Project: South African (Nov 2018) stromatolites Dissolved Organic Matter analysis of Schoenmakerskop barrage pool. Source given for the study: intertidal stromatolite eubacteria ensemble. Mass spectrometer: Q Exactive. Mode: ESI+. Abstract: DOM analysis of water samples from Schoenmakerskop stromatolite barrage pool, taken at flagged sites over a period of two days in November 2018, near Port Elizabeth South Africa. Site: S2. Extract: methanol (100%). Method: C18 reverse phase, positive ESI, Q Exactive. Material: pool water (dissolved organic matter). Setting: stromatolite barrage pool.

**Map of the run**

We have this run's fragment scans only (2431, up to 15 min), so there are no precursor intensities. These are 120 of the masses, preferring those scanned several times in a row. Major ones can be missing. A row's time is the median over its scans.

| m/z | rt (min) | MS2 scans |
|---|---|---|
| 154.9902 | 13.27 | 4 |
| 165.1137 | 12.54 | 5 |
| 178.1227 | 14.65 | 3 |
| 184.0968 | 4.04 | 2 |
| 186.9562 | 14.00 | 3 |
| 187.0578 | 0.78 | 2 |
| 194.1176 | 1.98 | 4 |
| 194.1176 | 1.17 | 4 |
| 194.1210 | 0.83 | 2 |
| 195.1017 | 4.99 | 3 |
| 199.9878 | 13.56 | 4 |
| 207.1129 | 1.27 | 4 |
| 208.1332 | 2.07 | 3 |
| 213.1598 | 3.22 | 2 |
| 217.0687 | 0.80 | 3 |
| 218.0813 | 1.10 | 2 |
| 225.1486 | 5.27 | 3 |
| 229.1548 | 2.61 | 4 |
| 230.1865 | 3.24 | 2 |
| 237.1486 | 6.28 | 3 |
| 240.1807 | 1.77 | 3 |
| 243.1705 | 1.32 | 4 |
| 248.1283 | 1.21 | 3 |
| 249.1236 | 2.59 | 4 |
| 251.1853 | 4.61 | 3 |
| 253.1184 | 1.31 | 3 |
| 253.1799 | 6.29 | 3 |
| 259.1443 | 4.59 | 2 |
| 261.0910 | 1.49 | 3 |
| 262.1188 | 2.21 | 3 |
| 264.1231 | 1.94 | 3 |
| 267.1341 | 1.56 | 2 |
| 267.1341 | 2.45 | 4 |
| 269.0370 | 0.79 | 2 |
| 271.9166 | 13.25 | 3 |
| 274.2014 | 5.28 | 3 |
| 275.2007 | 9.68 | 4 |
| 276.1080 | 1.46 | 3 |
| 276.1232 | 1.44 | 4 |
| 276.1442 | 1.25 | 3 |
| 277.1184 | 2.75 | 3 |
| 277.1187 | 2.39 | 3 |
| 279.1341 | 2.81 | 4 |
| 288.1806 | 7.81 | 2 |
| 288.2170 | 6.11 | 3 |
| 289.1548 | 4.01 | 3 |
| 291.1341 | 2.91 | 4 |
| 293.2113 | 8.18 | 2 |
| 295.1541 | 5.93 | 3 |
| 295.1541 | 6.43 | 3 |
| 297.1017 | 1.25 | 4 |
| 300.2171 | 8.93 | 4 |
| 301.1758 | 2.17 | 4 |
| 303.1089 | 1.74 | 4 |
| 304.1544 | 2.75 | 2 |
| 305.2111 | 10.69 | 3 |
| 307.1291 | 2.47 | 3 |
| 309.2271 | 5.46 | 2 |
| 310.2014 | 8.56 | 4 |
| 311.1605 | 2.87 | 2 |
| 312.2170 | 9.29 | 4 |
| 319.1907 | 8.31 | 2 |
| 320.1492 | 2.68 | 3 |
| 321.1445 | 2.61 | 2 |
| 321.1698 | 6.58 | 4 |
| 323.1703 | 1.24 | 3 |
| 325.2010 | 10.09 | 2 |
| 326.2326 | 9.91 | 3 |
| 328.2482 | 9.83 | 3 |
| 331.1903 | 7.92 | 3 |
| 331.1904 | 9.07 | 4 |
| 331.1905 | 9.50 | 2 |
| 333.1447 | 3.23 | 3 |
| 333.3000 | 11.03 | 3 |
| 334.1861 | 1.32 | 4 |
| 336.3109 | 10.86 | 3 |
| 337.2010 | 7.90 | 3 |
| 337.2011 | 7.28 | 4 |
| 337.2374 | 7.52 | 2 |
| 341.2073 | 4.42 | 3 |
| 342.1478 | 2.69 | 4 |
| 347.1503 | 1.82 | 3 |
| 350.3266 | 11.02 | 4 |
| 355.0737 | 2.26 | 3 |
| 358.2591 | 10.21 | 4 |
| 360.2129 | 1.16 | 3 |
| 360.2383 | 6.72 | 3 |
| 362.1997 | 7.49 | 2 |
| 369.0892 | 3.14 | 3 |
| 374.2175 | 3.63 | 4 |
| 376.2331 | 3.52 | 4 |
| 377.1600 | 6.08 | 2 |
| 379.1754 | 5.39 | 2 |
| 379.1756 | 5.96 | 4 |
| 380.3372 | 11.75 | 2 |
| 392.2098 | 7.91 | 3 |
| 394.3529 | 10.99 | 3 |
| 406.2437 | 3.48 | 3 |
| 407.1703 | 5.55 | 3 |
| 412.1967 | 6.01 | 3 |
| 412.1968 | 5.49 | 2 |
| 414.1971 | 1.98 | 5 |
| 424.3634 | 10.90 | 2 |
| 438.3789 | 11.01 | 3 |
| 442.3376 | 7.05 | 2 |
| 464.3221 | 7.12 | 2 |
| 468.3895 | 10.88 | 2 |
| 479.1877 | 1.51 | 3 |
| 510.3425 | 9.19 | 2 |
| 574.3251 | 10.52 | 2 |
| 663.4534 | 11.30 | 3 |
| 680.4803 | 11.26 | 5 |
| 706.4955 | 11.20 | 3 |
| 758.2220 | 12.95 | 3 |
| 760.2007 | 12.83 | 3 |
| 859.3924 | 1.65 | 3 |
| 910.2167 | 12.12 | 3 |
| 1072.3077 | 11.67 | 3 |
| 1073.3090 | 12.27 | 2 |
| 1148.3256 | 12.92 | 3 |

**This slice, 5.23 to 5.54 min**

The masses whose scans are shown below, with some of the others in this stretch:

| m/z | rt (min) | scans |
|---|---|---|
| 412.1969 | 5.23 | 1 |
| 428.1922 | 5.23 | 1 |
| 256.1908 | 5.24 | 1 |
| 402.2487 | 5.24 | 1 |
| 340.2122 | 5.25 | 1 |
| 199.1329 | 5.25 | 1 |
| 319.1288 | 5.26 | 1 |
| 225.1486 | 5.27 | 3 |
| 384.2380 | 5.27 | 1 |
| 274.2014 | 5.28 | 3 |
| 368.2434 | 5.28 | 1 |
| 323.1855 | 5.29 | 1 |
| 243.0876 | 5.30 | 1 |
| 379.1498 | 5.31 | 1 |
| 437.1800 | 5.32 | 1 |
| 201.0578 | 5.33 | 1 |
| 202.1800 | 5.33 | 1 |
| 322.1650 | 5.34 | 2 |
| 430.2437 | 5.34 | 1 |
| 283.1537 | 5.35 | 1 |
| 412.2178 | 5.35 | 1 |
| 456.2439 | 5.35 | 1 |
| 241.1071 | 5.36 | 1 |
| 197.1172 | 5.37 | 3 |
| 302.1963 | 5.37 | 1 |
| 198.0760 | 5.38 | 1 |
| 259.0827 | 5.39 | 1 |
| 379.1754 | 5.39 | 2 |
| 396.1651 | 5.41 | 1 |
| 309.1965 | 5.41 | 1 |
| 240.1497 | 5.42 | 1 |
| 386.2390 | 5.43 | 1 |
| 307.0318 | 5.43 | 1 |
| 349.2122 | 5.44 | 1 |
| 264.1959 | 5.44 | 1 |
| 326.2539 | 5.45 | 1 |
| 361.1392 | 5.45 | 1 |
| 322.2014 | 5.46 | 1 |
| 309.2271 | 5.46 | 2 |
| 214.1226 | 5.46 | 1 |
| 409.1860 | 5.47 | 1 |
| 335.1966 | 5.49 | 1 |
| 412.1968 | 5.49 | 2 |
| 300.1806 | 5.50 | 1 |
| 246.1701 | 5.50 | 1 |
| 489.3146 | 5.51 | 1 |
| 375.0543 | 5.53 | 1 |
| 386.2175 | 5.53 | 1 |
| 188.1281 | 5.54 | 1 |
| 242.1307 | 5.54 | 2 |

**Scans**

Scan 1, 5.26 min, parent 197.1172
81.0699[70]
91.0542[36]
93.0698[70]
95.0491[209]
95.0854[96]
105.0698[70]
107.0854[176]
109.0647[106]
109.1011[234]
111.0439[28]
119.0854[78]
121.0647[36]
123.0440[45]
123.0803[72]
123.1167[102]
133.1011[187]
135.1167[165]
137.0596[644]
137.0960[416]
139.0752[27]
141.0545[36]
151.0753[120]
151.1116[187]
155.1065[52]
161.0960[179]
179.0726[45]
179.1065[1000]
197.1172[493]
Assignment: Likely formula C11H16O3 ([M+H]+, ion C11H17O3+).
Candidates for C11H16O3 [M+H]+, with the chance of each:
0.44 Loliolide, CC1(C)CC(O)CC2(C)OC(=O)C=C12
0.56 other
Peak formulas, by exact mass:
81.0699 = C6H9+
93.0698 = C7H9+
95.0491 = C6H7O+
95.0854 = C7H11+
105.0698 = C8H9+
107.0854 = C8H11+
109.0647 = C7H9O+
109.1011 = C8H13+
119.0854 = C9H11+
123.0440 = C7H7O2+
123.0803 = C8H11O+
123.1167 = C9H15+
133.1011 = C10H13+
135.1167 = C10H15+
137.0596 = C8H9O2+
137.0960 = C9H13O+
151.0753 = C9H11O2+
151.1116 = C10H15O+
155.1065 = C9H15O2+
161.0960 = C11H13O+
179.1065 = C11H15O2+
197.1172 = precursor

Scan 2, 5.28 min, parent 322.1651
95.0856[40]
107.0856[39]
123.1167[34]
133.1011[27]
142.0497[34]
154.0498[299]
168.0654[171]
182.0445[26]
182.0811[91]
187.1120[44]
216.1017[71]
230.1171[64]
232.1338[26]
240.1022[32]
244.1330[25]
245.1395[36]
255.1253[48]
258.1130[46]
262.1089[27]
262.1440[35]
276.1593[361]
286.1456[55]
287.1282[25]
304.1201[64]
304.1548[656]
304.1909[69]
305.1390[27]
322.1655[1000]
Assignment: Likely formula C17H23NO5 ([M+H]+, ion C17H24NO5+).
Peak formulas, by exact mass:
95.0856 = C7H11+
107.0856 = C8H11+
123.1167 = C9H15+
133.1011 = C10H13+
142.0497 = C6H8NO3+
154.0498 = C7H8NO3+
168.0654 = C8H10NO3+
182.0811 = C9H12NO3+
187.1120 = C13H15O+
216.1017 = C13H14NO2+
230.1171 = C14H16NO2+
240.1022 = C15H14NO2+
258.1130 = C15H16NO3+
262.1440 = C15H20NO3+
276.1593 = C16H22NO3+
304.1548 = C17H22NO4+
305.1390 = C17H21O5+
322.1655 = precursor

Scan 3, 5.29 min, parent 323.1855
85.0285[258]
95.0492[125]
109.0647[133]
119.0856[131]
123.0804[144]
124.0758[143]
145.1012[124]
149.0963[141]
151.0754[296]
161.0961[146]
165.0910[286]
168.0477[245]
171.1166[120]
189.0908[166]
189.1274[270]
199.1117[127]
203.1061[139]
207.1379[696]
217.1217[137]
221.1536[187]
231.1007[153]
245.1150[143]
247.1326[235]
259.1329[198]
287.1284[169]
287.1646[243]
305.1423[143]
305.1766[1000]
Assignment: Likely formula C18H26O5 ([M+H]+, ion C18H27O5+).
Peak formulas, by exact mass:
85.0285 = C4H5O2+
95.0492 = C6H7O+
109.0647 = C7H9O+
119.0856 = C9H11+
123.0804 = C8H11O+
145.1012 = C11H13+
149.0963 = C10H13O+
151.0754 = C9H11O2+
161.0961 = C11H13O+
165.0910 = C10H13O2+
171.1166 = C13H15+
189.0908 = C12H13O2+
189.1274 = C13H17O+
203.1061 = C13H15O2+
207.1379 = C13H19O2+
217.1217 = C14H17O2+
221.1536 = C14H21O2+
247.1326 = C15H19O3+
259.1329 = C16H19O3+
287.1646 = C18H23O3+

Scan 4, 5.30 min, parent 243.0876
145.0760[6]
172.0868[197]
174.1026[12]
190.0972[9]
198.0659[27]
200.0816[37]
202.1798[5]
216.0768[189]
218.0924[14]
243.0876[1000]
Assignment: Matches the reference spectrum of lumichrome. Formula C12H10N4O2, ion [M+H]+, structure Cc1cc2nc3nc(O)nc(O)c3nc2cc1C.
Peak formulas, by exact mass:
172.0868 = C10H10N3+
198.0659 = C11H8N3O+
200.0816 = C11H10N3O+
216.0768 = C11H10N3O2+
243.0876 = precursor

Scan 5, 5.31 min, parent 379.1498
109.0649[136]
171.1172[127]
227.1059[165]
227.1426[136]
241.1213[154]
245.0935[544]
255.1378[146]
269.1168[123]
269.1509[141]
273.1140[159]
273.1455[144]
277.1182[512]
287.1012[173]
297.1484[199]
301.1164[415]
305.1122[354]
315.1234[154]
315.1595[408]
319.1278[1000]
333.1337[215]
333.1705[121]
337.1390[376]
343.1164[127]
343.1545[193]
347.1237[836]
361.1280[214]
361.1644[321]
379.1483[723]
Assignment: Ion formula probably C18H23N2O7+.
Peak formulas, by exact mass:
109.0649 = C7H9O+
171.1172 = C13H15+
227.1059 = C15H15O2+
227.1426 = C16H19O+
241.1213 = C16H17O2+
255.1378 = C17H19O2+
269.1168 = C17H17O3+
277.1182 = C14H17N2O4+
301.1164 = C13H19NO7+•
305.1122 = C15H17N2O5+
319.1278 = C16H19N2O5+
337.1390 = C16H21N2O6+
347.1237 = C17H19N2O6+
379.1483 = precursor

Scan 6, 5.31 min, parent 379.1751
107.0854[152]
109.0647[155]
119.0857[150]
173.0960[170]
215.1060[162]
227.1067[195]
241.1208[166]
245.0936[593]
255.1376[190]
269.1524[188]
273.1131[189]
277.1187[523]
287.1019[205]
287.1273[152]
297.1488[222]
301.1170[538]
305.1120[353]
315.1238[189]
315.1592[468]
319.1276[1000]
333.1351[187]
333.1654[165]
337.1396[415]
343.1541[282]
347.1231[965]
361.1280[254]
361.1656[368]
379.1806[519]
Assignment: Losses from the precursor: 2 H2O to 343.1541, CH2O2 + H2O to 315.1592. Small ions: 119.0857 C9H11+, 109.0647 C7H9O+, 107.0854 C8H11+.

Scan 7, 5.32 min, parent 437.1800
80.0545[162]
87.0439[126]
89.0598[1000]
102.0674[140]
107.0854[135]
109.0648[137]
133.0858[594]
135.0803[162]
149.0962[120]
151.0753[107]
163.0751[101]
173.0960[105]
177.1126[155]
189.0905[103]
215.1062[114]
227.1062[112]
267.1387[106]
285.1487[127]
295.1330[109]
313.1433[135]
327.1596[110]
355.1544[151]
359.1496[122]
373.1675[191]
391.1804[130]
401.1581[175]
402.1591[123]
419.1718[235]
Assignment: Ion formula probably C22H29O9+.
Peak formulas, by exact mass:
87.0439 = C4H7O2+
89.0598 = C4H9O2+
107.0854 = C8H11+
109.0648 = C7H9O+
133.0858 = C6H13O3+
135.0803 = C9H11O+
149.0962 = C10H13O+
151.0753 = C9H11O2+
163.0751 = C10H11O2+
173.0960 = C12H13O+
177.1126 = C8H17O4+
189.0905 = C12H13O2+
215.1062 = C14H15O2+
227.1062 = C15H15O2+
267.1387 = C18H19O2+
285.1487 = C18H21O3+
295.1330 = C19H19O3+
313.1433 = C19H21O4+
327.1596 = C20H23O4+
355.1544 = C21H23O5+
359.1496 = C20H23O6+
401.1581 = C22H25O7+

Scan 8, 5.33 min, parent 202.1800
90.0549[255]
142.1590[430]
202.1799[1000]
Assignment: Likely formula C11H23NO2 ([M+H]+, ion C11H24NO2+). Class: Carboxylic acids and derivatives.
Peak formulas, by exact mass:
90.0549 = C3H8NO2+
142.1590 = C9H20N+
202.1799 = precursor

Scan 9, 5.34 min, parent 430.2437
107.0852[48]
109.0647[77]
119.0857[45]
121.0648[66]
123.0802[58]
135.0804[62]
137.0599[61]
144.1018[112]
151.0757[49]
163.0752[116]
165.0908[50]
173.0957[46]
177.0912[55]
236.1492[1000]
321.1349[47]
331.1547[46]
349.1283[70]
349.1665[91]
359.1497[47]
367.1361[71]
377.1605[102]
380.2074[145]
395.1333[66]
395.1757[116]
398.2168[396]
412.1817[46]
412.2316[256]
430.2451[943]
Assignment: Ion formula probably C21H36NO8+.
Peak formulas, by exact mass:
107.0852 = C8H11+
109.0647 = C7H9O+
119.0857 = C9H11+
121.0648 = C8H9O+
123.0802 = C8H11O+
135.0804 = C9H11O+
137.0599 = C8H9O2+
144.1018 = C7H14NO2+
151.0757 = C9H11O2+
163.0752 = C10H11O2+
165.0908 = C10H13O2+
173.0957 = C12H13O+
177.0912 = C11H13O2+
236.1492 = C10H22NO5+
331.1547 = C19H23O5+
380.2074 = C20H30NO6+
398.2168 = C20H32NO7+
412.2316 = C21H34NO7+
430.2451 = precursor

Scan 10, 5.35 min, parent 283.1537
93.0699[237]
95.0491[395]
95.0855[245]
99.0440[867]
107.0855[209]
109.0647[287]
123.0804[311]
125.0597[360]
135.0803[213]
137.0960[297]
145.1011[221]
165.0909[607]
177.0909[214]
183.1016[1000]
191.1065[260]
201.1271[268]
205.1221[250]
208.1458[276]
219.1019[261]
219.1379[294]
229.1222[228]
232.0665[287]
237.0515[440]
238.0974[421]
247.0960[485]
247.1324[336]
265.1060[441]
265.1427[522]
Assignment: Likely formula C15H22O5 ([M+H]+, ion C15H23O5+).
Candidates for C15H22O5 [M+H]+, with the chance of each:
0.06 artemisinin, CC1CCC2C(C)C(=O)OC3OC4(C)CCC1C32OO4
0.05 Mitibetaimol E, CC1(C)C=CC(=O)C2(C)OC2C(O)CC2(C)OC2C1O
0.05 CC(C=CC1(O)C2(C)COC1(C)CC(O)C2)=CC(=O)O
0.84 other
Peak formulas, by exact mass:
93.0699 = C7H9+
95.0491 = C6H7O+
95.0855 = C7H11+
99.0440 = C5H7O2+
107.0855 = C8H11+
109.0647 = C7H9O+
123.0804 = C8H11O+
125.0597 = C7H9O2+
135.0803 = C9H11O+
137.0960 = C9H13O+
145.1011 = C11H13+
165.0909 = C10H13O2+
177.0909 = C11H13O2+
183.1016 = C10H15O3+
191.1065 = C12H15O2+
201.1271 = C14H17O+
205.1221 = C13H17O2+
208.1458 = C13H20O2+•
219.1019 = C13H15O3+
219.1379 = C14H19O2+
229.1222 = C15H17O2+
247.1324 = C15H19O3+
265.1427 = C15H21O4+

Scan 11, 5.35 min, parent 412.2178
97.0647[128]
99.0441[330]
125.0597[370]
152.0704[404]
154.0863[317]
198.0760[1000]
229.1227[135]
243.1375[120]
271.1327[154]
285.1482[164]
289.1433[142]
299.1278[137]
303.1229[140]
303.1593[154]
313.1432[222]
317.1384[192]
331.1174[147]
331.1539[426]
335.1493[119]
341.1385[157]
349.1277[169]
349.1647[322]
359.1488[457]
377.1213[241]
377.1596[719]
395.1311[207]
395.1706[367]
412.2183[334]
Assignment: Small ions: 154.0863 C8H12NO2+, 152.0704 C8H10NO2+, 125.0597 C7H9O2+, 99.0441 C5H7O2+, 97.0647 C6H9O+.

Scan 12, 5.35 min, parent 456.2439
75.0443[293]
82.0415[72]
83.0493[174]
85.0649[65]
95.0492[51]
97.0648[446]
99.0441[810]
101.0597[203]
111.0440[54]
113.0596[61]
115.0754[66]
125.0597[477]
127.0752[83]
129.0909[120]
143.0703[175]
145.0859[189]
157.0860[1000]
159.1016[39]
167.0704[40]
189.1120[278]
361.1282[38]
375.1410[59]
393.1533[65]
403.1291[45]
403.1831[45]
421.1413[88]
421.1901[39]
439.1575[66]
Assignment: Likely formula C19H34O11 ([M+NH4]+, ion C19H38NO11+). Class: Organooxygen compounds.
Peak formulas, by exact mass:
75.0443 = C3H7O2+
83.0493 = C5H7O+
85.0649 = C5H9O+
95.0492 = C6H7O+
97.0648 = C6H9O+
99.0441 = C5H7O2+
101.0597 = C5H9O2+
111.0440 = C6H7O2+
113.0596 = C6H9O2+
115.0754 = C6H11O2+
125.0597 = C7H9O2+
127.0752 = C7H11O2+
129.0909 = C7H13O2+
143.0703 = C7H11O3+
145.0859 = C7H13O3+
157.0860 = C8H13O3+
167.0704 = C9H11O3+
189.1120 = C9H17O4+

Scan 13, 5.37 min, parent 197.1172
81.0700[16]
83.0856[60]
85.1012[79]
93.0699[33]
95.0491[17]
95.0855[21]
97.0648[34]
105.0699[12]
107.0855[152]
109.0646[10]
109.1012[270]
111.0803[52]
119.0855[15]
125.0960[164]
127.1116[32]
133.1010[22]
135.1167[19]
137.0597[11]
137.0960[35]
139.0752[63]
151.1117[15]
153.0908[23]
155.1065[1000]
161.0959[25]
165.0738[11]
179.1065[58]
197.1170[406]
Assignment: The ion is C11H17O3+.
Peak formulas, by exact mass:
83.0856 = C6H11+
85.1012 = C6H13+
107.0855 = C8H11+
109.1012 = C8H13+
111.0803 = C7H11O+
125.0960 = C8H13O+
139.0752 = C8H11O2+
155.1065 = C9H15O2+
179.1065 = C11H15O2+
197.1170 = precursor

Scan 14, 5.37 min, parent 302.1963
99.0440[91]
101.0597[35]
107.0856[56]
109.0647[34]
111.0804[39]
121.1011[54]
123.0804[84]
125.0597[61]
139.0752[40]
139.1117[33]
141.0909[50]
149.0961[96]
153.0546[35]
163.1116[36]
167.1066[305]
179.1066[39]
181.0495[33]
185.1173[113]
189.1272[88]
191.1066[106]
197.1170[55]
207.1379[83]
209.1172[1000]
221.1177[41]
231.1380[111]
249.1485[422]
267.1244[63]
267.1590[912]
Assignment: The ion is C15H28NO5+.
Peak formulas, by exact mass:
99.0440 = C5H7O2+
107.0856 = C8H11+
123.0804 = C8H11O+
125.0597 = C7H9O2+
141.0909 = C8H13O2+
149.0961 = C10H13O+
167.1066 = C10H15O2+
185.1173 = C10H17O3+
189.1272 = C13H17O+
191.1066 = C12H15O2+
197.1170 = C11H17O3+
207.1379 = C13H19O2+
209.1172 = C12H17O3+
221.1177 = C13H17O3+
231.1380 = C15H19O2+
249.1485 = C15H21O3+
267.1590 = C15H23O4+

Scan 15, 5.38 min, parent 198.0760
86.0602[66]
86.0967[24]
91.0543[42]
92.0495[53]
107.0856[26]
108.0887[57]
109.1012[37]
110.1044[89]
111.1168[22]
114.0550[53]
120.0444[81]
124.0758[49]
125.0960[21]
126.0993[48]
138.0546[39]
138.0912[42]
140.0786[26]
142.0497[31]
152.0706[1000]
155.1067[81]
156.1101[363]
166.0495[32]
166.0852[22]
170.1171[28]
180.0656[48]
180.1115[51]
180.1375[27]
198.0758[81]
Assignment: Likely formula C9H11NO4 ([M+H]+, ion C9H12NO4+).
Peak formulas, by exact mass:
86.0602 = C4H8NO+
91.0543 = C7H7+
92.0495 = C6H6N+
114.0550 = C5H8NO2+
120.0444 = C7H6NO+
124.0758 = C7H10NO+
152.0706 = C8H10NO2+
180.0656 = C9H10NO3+
198.0758 = precursor

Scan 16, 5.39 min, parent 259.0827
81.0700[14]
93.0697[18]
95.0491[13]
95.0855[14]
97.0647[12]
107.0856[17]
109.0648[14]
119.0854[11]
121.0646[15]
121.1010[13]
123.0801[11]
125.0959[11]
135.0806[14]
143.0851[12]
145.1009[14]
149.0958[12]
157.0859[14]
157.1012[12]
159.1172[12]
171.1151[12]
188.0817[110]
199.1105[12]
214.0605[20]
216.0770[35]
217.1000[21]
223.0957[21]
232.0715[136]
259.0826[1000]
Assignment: Likely formula C12H10N4O3 ([M+H]+, ion C12H11N4O3+).
Candidates for C12H10N4O3 [M+H]+, with the chance of each:
0.10 Cn1c2nc3ccccc3[n+](=O)c-2c([O-])n(C)c1=O
0.08 Cc1cc2[nH]c3nc(=O)[nH]c(=O)c-3nc2c(O)c1C (in silico)
0.04 9-hydroxy-7,8-dimethyl-1H-benzo[g]pteridine-2,4-dione, Cc1cc2nc3c(=O)[nH]c(=O)nc-3[nH]c2c(O)c1C (in silico)
0.78 other
Peak formulas, by exact mass:
95.0491 = C6H7O+
119.0854 = C9H11+
121.0646 = C8H9O+
135.0806 = C9H11O+
188.0817 = C10H10N3O+
214.0605 = C11H8N3O2+
216.0770 = C11H10N3O2+
232.0715 = C11H10N3O3+
259.0826 = precursor

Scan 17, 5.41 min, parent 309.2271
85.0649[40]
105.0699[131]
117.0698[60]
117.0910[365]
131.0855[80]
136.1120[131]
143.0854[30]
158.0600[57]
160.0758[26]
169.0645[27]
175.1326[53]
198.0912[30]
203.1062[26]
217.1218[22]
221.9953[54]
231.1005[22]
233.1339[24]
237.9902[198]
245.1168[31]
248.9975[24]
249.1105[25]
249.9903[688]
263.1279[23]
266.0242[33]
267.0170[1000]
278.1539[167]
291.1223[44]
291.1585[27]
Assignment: Ion formula probably C15H33O6+. Some main peaks are unassigned, so the spectrum may be mixed.

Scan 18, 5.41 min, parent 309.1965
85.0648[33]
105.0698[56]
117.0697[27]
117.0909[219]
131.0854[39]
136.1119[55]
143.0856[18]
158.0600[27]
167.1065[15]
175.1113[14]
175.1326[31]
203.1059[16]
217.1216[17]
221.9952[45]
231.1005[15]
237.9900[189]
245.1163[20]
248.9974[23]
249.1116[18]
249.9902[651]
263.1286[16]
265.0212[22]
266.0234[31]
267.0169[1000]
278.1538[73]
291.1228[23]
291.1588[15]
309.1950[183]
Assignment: Small ions: 136.1119 C9H14N+, 105.0698 C8H9+.

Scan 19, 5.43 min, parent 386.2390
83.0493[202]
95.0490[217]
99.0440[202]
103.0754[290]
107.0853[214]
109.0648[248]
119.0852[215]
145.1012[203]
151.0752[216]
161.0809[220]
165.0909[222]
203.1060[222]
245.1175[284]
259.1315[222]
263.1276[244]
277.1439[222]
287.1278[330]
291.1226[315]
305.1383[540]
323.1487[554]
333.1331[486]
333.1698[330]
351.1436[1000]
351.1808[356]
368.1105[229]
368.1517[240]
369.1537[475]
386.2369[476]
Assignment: Ion formula probably C16H36NO9+. The call may need more than this one scan. Some main peaks are unassigned, so the spectrum may be mixed.

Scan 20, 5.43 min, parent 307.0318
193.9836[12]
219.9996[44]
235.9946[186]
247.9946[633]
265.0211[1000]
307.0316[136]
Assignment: Ion formula probably C12H11N4O2S2+.
Peak formulas, by exact mass:
219.9996 = C9H6N3S2+
235.9946 = C9H6N3OS2+
247.9946 = C10H6N3OS2+
265.0211 = C10H9N4OS2+
307.0316 = precursor

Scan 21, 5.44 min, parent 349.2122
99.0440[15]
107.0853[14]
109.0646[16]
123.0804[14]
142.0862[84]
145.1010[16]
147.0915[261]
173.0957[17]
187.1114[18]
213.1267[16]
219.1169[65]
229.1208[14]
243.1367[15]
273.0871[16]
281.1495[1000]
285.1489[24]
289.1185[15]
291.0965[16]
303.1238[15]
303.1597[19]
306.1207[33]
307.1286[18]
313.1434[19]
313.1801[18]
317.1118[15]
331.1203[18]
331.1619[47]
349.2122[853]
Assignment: The ion is C19H29N2O4+. This scan alone may not settle the call.
Peak formulas, by exact mass:
142.0862 = C7H12NO2+
147.0915 = C9H11N2+
219.1169 = C17H15+
281.1495 = C14H21N2O4+
349.2122 = precursor

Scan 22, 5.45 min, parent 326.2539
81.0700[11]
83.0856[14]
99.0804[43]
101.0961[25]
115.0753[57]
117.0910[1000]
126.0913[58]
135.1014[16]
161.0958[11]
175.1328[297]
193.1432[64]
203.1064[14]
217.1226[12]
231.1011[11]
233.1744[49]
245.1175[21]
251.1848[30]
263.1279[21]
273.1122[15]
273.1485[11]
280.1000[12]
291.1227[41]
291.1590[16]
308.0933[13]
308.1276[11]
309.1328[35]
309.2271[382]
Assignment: Tentatively PPG (5), CC(O)COC(C)COC(C)COC(C)COC(C)CO or a related isomer (C15H32O6, [M+NH4]+).
Candidates for C15H32O6 [M+NH4]+, with the chance of each:
0.33 PPG (5), CC(O)COC(C)COC(C)COC(C)COC(C)CO
0.22 OCCCOCCCOCCCOCCCOCCCO
0.06 CC(O)COCC(C)OCC(C)OCC(C)OCC(C)O (in silico)
0.04 CC(O)COC(C)COCC(C)OCC(C)OCC(C)O
0.03 CC(O)COCC(C)OC(C)COCC(C)OC(C)CO
0.32 other
Peak formulas, by exact mass:
99.0804 = C6H11O+
115.0753 = C6H11O2+
117.0910 = C6H13O2+
175.1328 = C9H19O3+
193.1432 = C9H21O4+
233.1744 = C12H25O4+
309.2271 = C15H33O6+

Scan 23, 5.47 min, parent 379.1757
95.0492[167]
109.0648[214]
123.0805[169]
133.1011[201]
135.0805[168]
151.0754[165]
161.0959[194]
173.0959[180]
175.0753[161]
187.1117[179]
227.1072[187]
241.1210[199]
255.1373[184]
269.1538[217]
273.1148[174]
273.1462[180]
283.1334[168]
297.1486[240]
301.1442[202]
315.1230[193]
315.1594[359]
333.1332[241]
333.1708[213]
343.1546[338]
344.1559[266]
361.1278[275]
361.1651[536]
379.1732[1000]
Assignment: The ion is C20H27O7+.
Peak formulas, by exact mass:
95.0492 = C6H7O+
109.0648 = C7H9O+
123.0805 = C8H11O+
133.1011 = C10H13+
135.0805 = C9H11O+
151.0754 = C9H11O2+
161.0959 = C11H13O+
173.0959 = C12H13O+
175.0753 = C11H11O2+
187.1117 = C13H15O+
227.1072 = C15H15O2+
255.1373 = C17H19O2+
269.1538 = C18H21O2+
283.1334 = C18H19O3+
297.1486 = C19H21O3+
301.1442 = C18H21O4+
315.1230 = C18H19O5+
315.1594 = C19H23O4+
333.1332 = C18H21O6+
343.1546 = C20H23O5+
361.1651 = C20H25O6+
379.1732 = precursor

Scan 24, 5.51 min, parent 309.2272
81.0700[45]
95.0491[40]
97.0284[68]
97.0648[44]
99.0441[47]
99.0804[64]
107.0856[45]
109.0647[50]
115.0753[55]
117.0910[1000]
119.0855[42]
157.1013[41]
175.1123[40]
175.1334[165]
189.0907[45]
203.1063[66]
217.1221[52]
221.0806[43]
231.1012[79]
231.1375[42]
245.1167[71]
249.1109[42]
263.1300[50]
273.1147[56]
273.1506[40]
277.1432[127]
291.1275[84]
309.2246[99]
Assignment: Elutes with scan 22, and together they fit one molecule, C15H32O6, as [M+NH4]+ there and [M+H]+ here. So this ion is probably C15H33O6+.
Peak formulas, by exact mass:
81.0700 = C6H9+
97.0284 = C5H5O2+
97.0648 = C6H9O+
99.0441 = C5H7O2+
99.0804 = C6H11O+
107.0856 = C8H11+
109.0647 = C7H9O+
115.0753 = C6H11O2+
117.0910 = C6H13O2+
119.0855 = C9H11+
157.1013 = C12H13+
175.1334 = C9H19O3+
309.2246 = precursor

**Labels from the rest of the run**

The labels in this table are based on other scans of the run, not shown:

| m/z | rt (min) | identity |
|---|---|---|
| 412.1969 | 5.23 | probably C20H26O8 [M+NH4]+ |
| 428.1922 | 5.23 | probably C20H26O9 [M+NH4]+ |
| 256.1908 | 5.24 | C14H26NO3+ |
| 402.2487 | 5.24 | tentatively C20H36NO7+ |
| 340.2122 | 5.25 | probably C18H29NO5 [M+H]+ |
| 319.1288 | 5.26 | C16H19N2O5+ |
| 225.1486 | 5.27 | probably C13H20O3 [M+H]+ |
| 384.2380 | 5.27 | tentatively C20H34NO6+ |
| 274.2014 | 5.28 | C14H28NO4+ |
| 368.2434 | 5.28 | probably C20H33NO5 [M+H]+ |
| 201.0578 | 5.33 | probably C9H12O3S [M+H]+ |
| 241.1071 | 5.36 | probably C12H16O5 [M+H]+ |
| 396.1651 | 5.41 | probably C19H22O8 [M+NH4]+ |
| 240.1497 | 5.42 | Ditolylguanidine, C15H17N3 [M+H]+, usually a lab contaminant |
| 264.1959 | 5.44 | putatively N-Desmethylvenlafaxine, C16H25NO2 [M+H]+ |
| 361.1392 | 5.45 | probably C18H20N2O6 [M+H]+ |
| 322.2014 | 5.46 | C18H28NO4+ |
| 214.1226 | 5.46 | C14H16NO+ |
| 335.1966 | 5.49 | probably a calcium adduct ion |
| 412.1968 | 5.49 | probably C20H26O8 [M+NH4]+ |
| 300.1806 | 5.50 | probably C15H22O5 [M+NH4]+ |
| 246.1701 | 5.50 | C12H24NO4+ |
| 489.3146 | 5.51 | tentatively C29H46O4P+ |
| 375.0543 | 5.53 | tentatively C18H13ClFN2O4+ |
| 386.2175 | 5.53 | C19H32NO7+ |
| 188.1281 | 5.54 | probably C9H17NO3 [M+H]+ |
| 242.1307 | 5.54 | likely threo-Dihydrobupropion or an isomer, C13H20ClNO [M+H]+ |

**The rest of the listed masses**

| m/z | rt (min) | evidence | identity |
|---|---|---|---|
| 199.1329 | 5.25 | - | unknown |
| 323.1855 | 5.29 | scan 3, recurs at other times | probably C18H26O5 [M+H]+ (perhaps background, or a peak's tail) |
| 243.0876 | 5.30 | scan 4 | putatively lumichrome, C12H10N4O2 [M+H]+ |
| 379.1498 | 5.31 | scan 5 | tentatively C18H23N2O7+ |
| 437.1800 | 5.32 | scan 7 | tentatively C22H29O9+ |
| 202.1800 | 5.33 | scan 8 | probably C11H23NO2 [M+H]+ |
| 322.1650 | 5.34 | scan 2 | probably C17H23NO5 [M+H]+ |
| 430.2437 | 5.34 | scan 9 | tentatively C21H36NO8+ |
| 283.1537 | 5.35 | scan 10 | probably C15H22O5 [M+H]+ |
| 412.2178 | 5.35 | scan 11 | unknown |
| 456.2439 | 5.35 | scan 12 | probably C19H34O11 [M+NH4]+ |
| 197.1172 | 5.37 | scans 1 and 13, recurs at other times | probably C11H16O3 [M+H]+ (perhaps background, or a peak's tail) |
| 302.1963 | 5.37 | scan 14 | C15H28NO5+ |
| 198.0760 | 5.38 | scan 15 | probably C9H11NO4 [M+H]+ |
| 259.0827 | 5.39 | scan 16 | probably C12H10N4O3 [M+H]+ |
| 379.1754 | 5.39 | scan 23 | C20H27O7+ |
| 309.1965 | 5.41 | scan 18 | unknown |
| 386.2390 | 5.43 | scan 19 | tentatively C16H36NO9+ (the spectrum may be mixed) |
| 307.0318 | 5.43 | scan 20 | tentatively C12H11N4O2S2+ |
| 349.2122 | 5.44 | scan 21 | probably C19H29N2O4+ |
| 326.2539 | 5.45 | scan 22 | tentatively PPG (5) or an isomer, C15H32O6 [M+NH4]+, usually a lab contaminant |
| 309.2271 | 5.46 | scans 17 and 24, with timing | probably [M+H]+ of the molecule that gives 326.2539 (tentatively PPG (5) or an isomer), usually a lab contaminant |
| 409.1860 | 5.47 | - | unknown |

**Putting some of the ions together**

- At 5.45 min, 2 masses probably come from one molecule, tentatively PPG (5) or an isomer (C15H32O6), usually a lab contaminant: 326.2539 [M+NH4]+ and 309.2271 [M+H]+.